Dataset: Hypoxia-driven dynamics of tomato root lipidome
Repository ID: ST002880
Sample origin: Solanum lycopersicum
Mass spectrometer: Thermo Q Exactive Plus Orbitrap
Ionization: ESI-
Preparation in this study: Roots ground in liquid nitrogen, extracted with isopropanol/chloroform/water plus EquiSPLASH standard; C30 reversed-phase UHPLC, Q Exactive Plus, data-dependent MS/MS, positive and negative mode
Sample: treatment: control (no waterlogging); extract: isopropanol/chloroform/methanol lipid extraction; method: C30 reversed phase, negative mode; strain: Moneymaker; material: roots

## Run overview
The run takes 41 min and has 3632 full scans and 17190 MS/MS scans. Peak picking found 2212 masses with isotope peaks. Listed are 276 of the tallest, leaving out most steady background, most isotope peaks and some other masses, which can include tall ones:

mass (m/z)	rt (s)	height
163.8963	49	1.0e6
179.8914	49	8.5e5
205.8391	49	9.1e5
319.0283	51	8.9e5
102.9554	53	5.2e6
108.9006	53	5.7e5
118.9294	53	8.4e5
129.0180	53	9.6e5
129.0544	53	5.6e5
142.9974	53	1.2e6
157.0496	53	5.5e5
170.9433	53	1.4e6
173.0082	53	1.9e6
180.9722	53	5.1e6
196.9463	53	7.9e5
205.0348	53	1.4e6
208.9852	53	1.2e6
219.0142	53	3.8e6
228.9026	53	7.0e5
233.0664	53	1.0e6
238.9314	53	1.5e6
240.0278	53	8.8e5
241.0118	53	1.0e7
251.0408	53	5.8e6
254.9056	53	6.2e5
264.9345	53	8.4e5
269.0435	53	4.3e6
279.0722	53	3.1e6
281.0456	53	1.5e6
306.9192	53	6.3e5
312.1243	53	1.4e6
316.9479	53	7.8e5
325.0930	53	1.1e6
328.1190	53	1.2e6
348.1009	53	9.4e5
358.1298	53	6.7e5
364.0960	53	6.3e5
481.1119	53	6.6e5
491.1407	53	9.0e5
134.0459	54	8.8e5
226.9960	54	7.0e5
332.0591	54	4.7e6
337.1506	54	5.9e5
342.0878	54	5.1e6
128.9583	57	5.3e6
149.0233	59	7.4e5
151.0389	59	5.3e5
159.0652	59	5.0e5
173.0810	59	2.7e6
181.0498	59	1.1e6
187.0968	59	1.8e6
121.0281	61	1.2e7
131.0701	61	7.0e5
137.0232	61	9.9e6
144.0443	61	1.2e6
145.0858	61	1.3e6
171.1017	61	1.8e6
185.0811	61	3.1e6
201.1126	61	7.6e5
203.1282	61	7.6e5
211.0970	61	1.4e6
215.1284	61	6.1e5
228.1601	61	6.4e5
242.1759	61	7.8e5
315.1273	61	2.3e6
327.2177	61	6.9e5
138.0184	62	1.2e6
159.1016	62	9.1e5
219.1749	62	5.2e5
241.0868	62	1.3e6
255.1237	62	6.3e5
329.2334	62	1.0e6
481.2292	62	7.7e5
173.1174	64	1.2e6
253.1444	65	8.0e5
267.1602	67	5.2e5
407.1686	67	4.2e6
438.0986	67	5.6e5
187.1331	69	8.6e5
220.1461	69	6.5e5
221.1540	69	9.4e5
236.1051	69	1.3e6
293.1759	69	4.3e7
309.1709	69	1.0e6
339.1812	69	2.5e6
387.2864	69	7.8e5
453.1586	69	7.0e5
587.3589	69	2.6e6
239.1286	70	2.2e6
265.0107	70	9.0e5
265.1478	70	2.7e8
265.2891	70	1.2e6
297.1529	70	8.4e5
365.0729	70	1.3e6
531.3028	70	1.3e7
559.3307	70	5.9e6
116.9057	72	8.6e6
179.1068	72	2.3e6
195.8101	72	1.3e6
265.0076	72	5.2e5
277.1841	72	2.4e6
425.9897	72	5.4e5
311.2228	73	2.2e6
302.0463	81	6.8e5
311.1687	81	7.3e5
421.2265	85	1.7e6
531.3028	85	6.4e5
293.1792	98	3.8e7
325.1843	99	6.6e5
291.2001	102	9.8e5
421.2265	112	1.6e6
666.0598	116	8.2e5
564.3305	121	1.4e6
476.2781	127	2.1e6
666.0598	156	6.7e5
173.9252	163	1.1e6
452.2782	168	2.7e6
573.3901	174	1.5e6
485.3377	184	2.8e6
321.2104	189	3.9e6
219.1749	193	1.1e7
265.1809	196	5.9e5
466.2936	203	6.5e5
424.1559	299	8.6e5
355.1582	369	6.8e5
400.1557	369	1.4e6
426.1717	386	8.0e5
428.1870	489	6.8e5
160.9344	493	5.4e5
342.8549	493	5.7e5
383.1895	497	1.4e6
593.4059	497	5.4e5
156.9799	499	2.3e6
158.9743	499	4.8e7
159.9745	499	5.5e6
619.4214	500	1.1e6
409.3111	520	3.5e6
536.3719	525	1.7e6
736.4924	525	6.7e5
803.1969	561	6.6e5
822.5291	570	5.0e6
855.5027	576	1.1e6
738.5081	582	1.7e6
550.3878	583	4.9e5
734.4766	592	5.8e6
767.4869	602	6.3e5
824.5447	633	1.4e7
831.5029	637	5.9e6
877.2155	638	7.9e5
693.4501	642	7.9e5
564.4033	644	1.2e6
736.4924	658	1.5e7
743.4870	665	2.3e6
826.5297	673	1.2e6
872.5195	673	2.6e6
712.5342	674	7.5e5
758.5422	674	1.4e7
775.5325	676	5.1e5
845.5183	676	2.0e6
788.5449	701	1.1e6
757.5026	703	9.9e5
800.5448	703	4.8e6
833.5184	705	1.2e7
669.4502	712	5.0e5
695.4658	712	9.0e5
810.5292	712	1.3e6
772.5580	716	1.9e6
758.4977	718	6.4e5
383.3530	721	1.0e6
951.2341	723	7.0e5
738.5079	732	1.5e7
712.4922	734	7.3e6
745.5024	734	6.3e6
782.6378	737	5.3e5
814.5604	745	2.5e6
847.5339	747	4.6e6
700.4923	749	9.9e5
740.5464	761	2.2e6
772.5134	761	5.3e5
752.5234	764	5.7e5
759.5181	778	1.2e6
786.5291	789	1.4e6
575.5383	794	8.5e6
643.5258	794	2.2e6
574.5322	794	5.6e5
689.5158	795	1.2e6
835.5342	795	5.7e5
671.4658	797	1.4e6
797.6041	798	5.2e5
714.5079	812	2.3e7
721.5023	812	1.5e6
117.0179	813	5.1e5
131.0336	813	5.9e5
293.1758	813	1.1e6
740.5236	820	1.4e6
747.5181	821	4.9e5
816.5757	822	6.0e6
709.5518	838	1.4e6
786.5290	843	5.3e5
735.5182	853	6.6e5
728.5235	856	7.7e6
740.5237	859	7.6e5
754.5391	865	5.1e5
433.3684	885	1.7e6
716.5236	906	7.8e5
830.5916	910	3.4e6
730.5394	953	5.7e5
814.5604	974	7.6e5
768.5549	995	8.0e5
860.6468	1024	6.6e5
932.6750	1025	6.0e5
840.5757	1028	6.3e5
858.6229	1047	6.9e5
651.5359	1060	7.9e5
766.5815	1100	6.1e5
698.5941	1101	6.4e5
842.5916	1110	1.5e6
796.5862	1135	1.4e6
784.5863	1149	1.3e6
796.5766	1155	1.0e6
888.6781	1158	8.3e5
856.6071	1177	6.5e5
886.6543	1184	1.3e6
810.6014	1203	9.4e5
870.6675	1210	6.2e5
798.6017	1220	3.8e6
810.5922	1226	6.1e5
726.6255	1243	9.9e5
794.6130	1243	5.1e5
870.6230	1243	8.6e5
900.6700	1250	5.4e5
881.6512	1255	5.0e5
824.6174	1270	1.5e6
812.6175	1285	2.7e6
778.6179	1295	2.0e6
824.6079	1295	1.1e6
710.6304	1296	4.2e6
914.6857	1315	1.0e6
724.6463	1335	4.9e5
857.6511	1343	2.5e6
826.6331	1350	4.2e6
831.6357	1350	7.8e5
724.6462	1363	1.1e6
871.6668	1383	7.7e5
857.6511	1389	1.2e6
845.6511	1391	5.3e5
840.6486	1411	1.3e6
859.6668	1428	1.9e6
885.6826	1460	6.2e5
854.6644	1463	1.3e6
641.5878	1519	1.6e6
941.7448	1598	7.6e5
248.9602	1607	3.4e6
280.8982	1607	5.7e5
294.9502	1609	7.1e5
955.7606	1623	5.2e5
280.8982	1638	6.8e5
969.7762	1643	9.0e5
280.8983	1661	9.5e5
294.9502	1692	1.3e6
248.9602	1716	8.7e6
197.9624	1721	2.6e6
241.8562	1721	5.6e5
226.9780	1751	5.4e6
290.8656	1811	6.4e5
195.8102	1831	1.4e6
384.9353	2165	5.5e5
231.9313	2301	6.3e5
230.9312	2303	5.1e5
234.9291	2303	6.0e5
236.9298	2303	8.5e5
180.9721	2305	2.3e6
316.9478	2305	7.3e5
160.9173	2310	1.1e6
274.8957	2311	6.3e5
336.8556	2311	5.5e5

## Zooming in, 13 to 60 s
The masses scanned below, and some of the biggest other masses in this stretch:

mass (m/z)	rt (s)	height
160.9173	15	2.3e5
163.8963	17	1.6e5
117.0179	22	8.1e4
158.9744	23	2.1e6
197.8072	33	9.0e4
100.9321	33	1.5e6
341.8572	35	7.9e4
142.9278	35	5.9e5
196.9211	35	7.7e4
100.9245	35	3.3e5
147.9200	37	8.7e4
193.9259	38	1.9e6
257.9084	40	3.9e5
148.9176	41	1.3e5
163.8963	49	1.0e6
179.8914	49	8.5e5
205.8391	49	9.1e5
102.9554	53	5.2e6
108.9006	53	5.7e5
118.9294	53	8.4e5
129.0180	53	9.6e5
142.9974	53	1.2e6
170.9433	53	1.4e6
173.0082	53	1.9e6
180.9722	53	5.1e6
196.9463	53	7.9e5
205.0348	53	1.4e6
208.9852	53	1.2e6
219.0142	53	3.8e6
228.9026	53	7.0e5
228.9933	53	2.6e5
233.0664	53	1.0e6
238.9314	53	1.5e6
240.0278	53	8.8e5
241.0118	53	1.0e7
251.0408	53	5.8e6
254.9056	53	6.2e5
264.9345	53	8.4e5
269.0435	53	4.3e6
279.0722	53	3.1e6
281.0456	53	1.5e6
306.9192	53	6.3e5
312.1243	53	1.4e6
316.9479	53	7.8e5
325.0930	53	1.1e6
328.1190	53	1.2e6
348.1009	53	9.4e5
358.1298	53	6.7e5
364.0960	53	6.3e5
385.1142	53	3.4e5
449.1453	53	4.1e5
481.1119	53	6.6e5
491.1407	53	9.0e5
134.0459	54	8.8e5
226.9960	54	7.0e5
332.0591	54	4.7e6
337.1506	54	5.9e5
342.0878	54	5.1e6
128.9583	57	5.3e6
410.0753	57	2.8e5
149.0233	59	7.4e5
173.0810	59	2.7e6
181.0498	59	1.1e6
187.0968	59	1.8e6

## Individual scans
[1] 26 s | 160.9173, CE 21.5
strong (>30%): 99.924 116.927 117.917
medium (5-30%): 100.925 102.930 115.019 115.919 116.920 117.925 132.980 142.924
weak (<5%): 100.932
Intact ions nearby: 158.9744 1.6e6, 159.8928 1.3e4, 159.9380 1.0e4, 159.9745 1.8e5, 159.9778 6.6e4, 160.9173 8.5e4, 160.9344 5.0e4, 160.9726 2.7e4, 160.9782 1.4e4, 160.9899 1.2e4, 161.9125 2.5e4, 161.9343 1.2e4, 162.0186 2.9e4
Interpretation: Likely inorganic or metal-containing ion. Confidence 0.80. The spectrum may be mixed.

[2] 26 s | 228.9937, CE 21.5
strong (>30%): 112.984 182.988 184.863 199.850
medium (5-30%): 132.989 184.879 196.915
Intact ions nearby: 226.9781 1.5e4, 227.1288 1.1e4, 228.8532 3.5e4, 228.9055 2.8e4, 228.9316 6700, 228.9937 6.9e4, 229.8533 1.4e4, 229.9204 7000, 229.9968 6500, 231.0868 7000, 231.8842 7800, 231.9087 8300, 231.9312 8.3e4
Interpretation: Likely inorganic or metal-containing ion. Confidence 0.80. The spectrum may be mixed.

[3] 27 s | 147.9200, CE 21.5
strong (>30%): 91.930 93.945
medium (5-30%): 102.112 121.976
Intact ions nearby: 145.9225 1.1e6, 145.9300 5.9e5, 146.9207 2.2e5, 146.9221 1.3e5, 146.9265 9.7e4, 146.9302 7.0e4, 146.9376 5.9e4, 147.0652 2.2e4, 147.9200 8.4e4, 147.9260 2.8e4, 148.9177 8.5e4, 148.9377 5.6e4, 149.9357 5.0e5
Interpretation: Likely inorganic or metal-containing ion. Confidence 0.65.

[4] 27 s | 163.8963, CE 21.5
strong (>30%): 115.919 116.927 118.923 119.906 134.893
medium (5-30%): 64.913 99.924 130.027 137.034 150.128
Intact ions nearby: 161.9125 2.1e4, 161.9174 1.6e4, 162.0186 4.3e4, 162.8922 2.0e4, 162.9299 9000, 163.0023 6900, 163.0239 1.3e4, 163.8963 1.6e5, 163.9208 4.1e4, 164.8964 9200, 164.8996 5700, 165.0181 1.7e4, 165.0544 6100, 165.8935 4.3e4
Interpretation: Likely inorganic or metal-containing ion. Confidence 0.80.

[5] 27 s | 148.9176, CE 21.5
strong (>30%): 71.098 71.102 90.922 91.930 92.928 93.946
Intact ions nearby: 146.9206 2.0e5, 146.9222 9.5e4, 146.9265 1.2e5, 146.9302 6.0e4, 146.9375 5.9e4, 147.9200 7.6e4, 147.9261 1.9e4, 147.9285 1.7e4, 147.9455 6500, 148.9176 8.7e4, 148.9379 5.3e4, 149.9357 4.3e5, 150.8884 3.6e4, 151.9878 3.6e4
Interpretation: Likely inorganic or metal-containing ion. Confidence 0.80.

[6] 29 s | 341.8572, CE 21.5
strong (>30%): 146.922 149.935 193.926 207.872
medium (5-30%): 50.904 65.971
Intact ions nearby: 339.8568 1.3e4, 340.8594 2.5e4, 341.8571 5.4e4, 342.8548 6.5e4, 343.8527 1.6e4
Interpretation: Likely inorganic or metal-containing ion. Confidence 0.80.

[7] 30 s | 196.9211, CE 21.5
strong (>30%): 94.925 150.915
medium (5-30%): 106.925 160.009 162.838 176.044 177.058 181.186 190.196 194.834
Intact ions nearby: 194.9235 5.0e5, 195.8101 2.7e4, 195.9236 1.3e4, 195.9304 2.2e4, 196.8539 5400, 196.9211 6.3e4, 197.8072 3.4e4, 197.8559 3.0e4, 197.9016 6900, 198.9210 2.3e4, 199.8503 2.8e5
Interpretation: Likely inorganic or metal-containing ion. Confidence 0.80.

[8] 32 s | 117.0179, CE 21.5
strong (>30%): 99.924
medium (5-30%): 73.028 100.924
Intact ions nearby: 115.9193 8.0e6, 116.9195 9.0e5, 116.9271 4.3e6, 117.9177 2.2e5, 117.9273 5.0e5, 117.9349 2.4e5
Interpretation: Likely inorganic or metal-containing ion. Confidence 0.80. The spectrum may be mixed.

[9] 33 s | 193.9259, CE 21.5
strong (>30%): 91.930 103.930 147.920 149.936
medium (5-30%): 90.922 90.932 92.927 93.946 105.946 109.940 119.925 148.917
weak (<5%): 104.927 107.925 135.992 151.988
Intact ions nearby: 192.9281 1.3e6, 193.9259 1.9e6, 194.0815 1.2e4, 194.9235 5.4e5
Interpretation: Likely inorganic or metal-containing ion. Confidence 0.80.

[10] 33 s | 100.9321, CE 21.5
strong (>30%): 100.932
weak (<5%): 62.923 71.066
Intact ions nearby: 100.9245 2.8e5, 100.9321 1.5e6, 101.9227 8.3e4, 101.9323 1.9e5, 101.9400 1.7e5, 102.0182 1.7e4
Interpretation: Likely inorganic or metal-containing ion. A better scan would help confirm this. Confidence 0.78.

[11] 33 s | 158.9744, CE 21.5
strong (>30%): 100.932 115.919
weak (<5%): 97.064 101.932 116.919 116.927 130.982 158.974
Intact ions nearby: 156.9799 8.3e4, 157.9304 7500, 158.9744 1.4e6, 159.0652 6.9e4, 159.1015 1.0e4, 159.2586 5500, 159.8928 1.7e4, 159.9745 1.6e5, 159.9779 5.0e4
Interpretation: Likely inorganic or metal-containing ion. Confidence 0.80.

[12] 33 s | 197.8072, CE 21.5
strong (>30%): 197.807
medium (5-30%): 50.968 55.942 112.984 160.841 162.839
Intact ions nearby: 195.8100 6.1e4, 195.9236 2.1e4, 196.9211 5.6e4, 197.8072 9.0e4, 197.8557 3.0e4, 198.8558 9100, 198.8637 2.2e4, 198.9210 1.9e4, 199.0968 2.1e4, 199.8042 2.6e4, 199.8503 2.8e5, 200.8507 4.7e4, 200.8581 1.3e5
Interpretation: Likely inorganic or metal-containing ion. Confidence 0.65.

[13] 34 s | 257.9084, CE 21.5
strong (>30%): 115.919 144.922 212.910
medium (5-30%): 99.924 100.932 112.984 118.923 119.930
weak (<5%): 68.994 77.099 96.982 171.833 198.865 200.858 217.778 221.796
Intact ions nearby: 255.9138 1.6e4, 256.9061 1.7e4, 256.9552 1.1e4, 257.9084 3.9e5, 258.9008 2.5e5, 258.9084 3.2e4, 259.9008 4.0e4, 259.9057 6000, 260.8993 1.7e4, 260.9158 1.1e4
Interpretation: Likely inorganic or metal-containing ion. Confidence 0.80.

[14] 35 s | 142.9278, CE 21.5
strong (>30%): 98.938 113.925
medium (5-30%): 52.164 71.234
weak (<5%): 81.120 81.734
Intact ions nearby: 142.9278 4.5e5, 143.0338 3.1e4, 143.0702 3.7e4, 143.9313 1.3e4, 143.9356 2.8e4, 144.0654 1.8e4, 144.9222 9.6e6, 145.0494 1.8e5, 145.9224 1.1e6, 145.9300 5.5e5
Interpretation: Likely inorganic or metal-containing ion. A better scan would help confirm this. Confidence 0.78.

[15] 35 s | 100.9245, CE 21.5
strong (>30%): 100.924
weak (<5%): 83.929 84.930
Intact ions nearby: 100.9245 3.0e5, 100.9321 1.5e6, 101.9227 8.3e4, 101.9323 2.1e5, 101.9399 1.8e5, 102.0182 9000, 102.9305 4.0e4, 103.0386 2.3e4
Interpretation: Likely inorganic or metal-containing ion. A better scan would help confirm this. Confidence 0.78. The spectrum may be mixed.

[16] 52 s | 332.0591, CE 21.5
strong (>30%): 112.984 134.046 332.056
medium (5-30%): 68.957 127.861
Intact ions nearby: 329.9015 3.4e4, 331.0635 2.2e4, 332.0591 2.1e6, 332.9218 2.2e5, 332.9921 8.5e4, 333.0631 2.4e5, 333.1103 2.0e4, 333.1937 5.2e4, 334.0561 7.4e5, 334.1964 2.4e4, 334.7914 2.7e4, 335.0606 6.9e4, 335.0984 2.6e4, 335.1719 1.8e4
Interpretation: [M+Cl]- of C11H15N5O3S: 5'-methylthioadenosine, CSCC1OC(n2cnc3c(N)ncnc32)C(O)C1O. Confidence 0.90.
Ranked candidates for C11H15N5O3S [M+Cl]-:
- 5'-methylthioadenosine, CSCC1OC(n2cnc3c(N)ncnc32)C(O)C1O: 90%
- not listed: 10%
Peak formulas, by exact mass:
- 68.957 H2ClS-
- 112.984 C2H6ClOS-
- 134.046 C5H4N5- deprotonated adenine
- 332.056 precursor

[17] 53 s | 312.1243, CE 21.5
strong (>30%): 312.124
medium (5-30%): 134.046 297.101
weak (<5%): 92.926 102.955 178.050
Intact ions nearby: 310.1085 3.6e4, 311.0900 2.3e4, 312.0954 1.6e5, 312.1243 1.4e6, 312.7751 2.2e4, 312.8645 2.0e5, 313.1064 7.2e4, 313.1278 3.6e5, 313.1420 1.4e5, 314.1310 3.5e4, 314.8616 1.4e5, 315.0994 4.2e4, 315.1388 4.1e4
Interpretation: Ion formula C18H18NO4-; adduct and structure open. Confidence 1.00.
Peak formulas, by exact mass:
- 134.046 C4H8NO4-
- 178.050 C9H8NO3-
- 297.101 C17H15NO4-•
- 312.124 precursor

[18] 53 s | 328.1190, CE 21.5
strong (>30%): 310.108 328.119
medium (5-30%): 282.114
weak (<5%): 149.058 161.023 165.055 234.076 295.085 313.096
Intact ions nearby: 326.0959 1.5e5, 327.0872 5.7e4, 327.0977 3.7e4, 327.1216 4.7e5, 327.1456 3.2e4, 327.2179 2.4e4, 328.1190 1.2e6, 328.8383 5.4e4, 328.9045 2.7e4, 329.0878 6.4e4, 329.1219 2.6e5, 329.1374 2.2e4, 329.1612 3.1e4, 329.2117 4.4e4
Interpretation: C18H19NO5, seen as [M-H]-. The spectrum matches N-trans-Feruloyloctopamine, C(=CC(=O)NCC(O)c1ccc(O)cc1)c1ccc(O)c(OC)c1 (MSI level 2).
Peak formulas, by exact mass:
- 161.023 C9H5O3-
- 310.108 C18H16NO4- loss of H2O
- 328.119 precursor

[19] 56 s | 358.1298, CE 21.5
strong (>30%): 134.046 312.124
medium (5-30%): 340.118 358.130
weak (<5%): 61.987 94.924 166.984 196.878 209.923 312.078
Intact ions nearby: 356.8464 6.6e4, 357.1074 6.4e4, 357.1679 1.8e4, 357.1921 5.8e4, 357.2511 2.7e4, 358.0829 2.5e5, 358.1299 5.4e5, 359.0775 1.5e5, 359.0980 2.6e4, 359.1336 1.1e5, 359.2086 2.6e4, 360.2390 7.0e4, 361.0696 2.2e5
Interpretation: Appears at about the same time as scan 17, and together they fit one molecule, C18H19NO4, as [M-H]- there and [M+HCOO]- here. That would make the ion C19H20NO6-.
Peak formulas, by exact mass:
- 134.046 C4H8NO4-
- 312.124 C18H18NO4- loss of CH2O2
- 340.118 C19H18NO5- loss of H2O
- 358.130 precursor

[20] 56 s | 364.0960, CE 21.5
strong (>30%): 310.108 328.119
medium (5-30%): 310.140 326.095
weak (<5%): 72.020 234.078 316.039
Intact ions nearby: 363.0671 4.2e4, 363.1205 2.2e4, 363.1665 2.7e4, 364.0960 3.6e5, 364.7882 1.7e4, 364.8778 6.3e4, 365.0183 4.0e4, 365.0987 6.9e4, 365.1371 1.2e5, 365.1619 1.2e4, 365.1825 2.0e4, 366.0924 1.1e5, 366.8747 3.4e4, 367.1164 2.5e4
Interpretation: Comes out with scan 18, and the two masses fit one molecule, C18H19NO5, as [M-H]- there and [M+Cl]- here. That would make the ion C18H19ClNO5-.
Peak formulas, by exact mass:
- 310.108 C18H16NO4-
- 328.119 C18H18NO5- loss of HCl

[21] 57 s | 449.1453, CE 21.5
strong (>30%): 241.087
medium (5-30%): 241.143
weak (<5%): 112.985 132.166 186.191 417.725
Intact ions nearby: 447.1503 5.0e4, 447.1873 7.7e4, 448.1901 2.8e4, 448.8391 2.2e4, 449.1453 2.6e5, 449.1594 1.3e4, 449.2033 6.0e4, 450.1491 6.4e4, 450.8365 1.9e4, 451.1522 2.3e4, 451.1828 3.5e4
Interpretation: Ion formula C22H25O10-; adduct and structure open. Confidence 0.95.
Peak formulas, by exact mass:
- 241.087 C15H13O3-

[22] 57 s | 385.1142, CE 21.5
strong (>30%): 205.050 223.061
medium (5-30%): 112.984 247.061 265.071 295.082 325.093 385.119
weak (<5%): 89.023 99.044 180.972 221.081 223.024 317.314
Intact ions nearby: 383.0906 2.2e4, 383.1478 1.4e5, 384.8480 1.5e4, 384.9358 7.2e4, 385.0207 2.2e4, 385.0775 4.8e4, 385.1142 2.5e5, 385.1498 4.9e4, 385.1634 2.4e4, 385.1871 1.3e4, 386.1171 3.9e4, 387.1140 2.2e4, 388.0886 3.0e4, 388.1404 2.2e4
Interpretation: Ion formula C17H21O10-; adduct and structure open. Confidence 1.00. Likely class: Cinnamic acids and derivatives.
Peak formulas, by exact mass:
- 205.050 C11H9O4-
- 223.024 C10H7O6-
- 223.061 C11H11O5-
- 247.061 C13H11O5-
- 265.071 C13H13O6-
- 295.082 C14H15O7- loss of C3H6O3
- 325.093 C15H17O8- loss of C2H4O2

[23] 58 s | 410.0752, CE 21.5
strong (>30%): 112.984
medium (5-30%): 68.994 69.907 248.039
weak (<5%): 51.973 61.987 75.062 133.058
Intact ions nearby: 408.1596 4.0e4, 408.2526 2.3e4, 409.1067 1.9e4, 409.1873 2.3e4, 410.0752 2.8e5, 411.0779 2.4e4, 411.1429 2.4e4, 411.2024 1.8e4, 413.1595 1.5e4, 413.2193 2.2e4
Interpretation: Likely inorganic or metal-containing ion. Confidence 0.80.

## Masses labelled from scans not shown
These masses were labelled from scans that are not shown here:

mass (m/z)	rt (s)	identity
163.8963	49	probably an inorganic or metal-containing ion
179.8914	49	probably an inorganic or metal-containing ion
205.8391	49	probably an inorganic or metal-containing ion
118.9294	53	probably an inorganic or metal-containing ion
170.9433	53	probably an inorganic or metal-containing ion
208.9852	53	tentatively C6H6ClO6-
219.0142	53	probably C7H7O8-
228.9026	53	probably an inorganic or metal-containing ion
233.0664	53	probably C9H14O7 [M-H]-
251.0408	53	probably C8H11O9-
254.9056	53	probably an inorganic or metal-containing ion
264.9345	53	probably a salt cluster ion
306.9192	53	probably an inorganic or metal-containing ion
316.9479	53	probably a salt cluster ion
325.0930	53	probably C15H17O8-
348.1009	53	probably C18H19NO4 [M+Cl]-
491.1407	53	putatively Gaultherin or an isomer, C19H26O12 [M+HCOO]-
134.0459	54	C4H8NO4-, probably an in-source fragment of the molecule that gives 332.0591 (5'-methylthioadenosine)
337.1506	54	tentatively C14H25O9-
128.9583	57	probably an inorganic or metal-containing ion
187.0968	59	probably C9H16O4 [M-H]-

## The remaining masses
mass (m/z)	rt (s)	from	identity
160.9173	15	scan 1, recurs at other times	probably an inorganic or metal-containing ion (perhaps background, or a peak's tail)
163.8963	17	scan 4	probably an inorganic or metal-containing ion
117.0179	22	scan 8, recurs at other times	probably an inorganic or metal-containing ion (perhaps background, or a peak's tail)
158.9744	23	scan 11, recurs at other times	probably an inorganic or metal-containing ion (perhaps background, or a peak's tail)
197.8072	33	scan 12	probably an inorganic or metal-containing ion
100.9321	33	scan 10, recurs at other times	probably an inorganic or metal-containing ion (perhaps background, or a peak's tail)
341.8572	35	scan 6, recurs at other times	probably an inorganic or metal-containing ion (perhaps background, or a peak's tail)
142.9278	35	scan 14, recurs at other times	probably an inorganic or metal-containing ion (perhaps background, or a peak's tail)
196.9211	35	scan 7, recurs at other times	probably an inorganic or metal-containing ion (perhaps background, or a peak's tail)
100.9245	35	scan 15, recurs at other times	probably an inorganic or metal-containing ion (perhaps background, or a peak's tail)
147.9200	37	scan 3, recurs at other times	probably an inorganic or metal-containing ion (perhaps background, or a peak's tail)
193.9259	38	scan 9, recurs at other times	probably an inorganic or metal-containing ion (perhaps background, or a peak's tail)
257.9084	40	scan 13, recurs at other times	probably an inorganic or metal-containing ion (perhaps background, or a peak's tail)
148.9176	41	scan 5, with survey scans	probably an isotope peak of 146.9222
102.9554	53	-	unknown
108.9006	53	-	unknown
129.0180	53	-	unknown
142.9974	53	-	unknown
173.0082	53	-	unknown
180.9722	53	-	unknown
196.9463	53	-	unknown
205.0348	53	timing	probably [M-H]- of the molecule that gives 251.0408 (C7H10O7)
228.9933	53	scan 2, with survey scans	probably an isotope peak of 226.9960
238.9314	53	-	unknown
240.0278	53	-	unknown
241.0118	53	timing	probably [M+Cl]- of the molecule that gives 251.0408 (C7H10O7)
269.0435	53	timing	probably [M+Cl]- of the molecule that gives 233.0664 (C9H14O7)
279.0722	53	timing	probably [M+HCOO]- of the molecule that gives 233.0664 (C9H14O7)
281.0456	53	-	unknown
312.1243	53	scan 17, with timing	probably [M-H]- of the molecule that gives 348.1009 (C18H19NO4)
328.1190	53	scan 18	putatively N-trans-Feruloyloctopamine, C18H19NO5 [M-H]-
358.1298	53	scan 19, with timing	probably [M+HCOO]- of the molecule that gives 348.1009 (C18H19NO4)
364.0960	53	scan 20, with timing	probably [M+Cl]- of the molecule that gives 328.1190 (putatively N-trans-Feruloyloctopamine)
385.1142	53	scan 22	C17H21O10-
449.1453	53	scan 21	C22H25O10-
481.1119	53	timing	probably [M+Cl]- of the molecule that gives 491.1407 (putatively Gaultherin or an isomer)
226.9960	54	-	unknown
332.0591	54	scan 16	5'-methylthioadenosine, C11H15N5O3S [M+Cl]-
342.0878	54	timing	probably [M+HCOO]- of the molecule that gives 332.0591 (5'-methylthioadenosine)
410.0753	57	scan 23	probably an inorganic or metal-containing ion
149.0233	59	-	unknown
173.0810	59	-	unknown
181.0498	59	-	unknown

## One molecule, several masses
- At 53 s, 2 masses probably come from one molecule, putatively N-trans-Feruloyloctopamine (C18H19NO5): 328.1190 [M-H]- and 364.0960 [M+Cl]-.
- At 53 s, 2 masses probably come from one molecule, putatively Gaultherin or an isomer (C19H26O12): 491.1407 [M+HCOO]- and 481.1119 [M+Cl]-.
- At 53 s, 3 masses probably come from one molecule, C9H14O7: 233.0664 [M-H]-, 279.0722 [M+HCOO]- and 269.0435 [M+Cl]-.
- At 53 s, 3 masses probably come from one molecule, C18H19NO4: 348.1009 [M+Cl]-, 312.1243 [M-H]- and 358.1298 [M+HCOO]-.
- At 53 s, 3 masses probably come from one molecule, C7H10O7: 251.0408 [M+HCOO]-, 205.0348 [M-H]- and 241.0118 [M+Cl]-.
- At 54 s, 3 masses probably come from one molecule, 5'-methylthioadenosine (C11H15N5O3S): 332.0591 [M+Cl]-, 342.0878 [M+HCOO]- and 134.0459 fragment.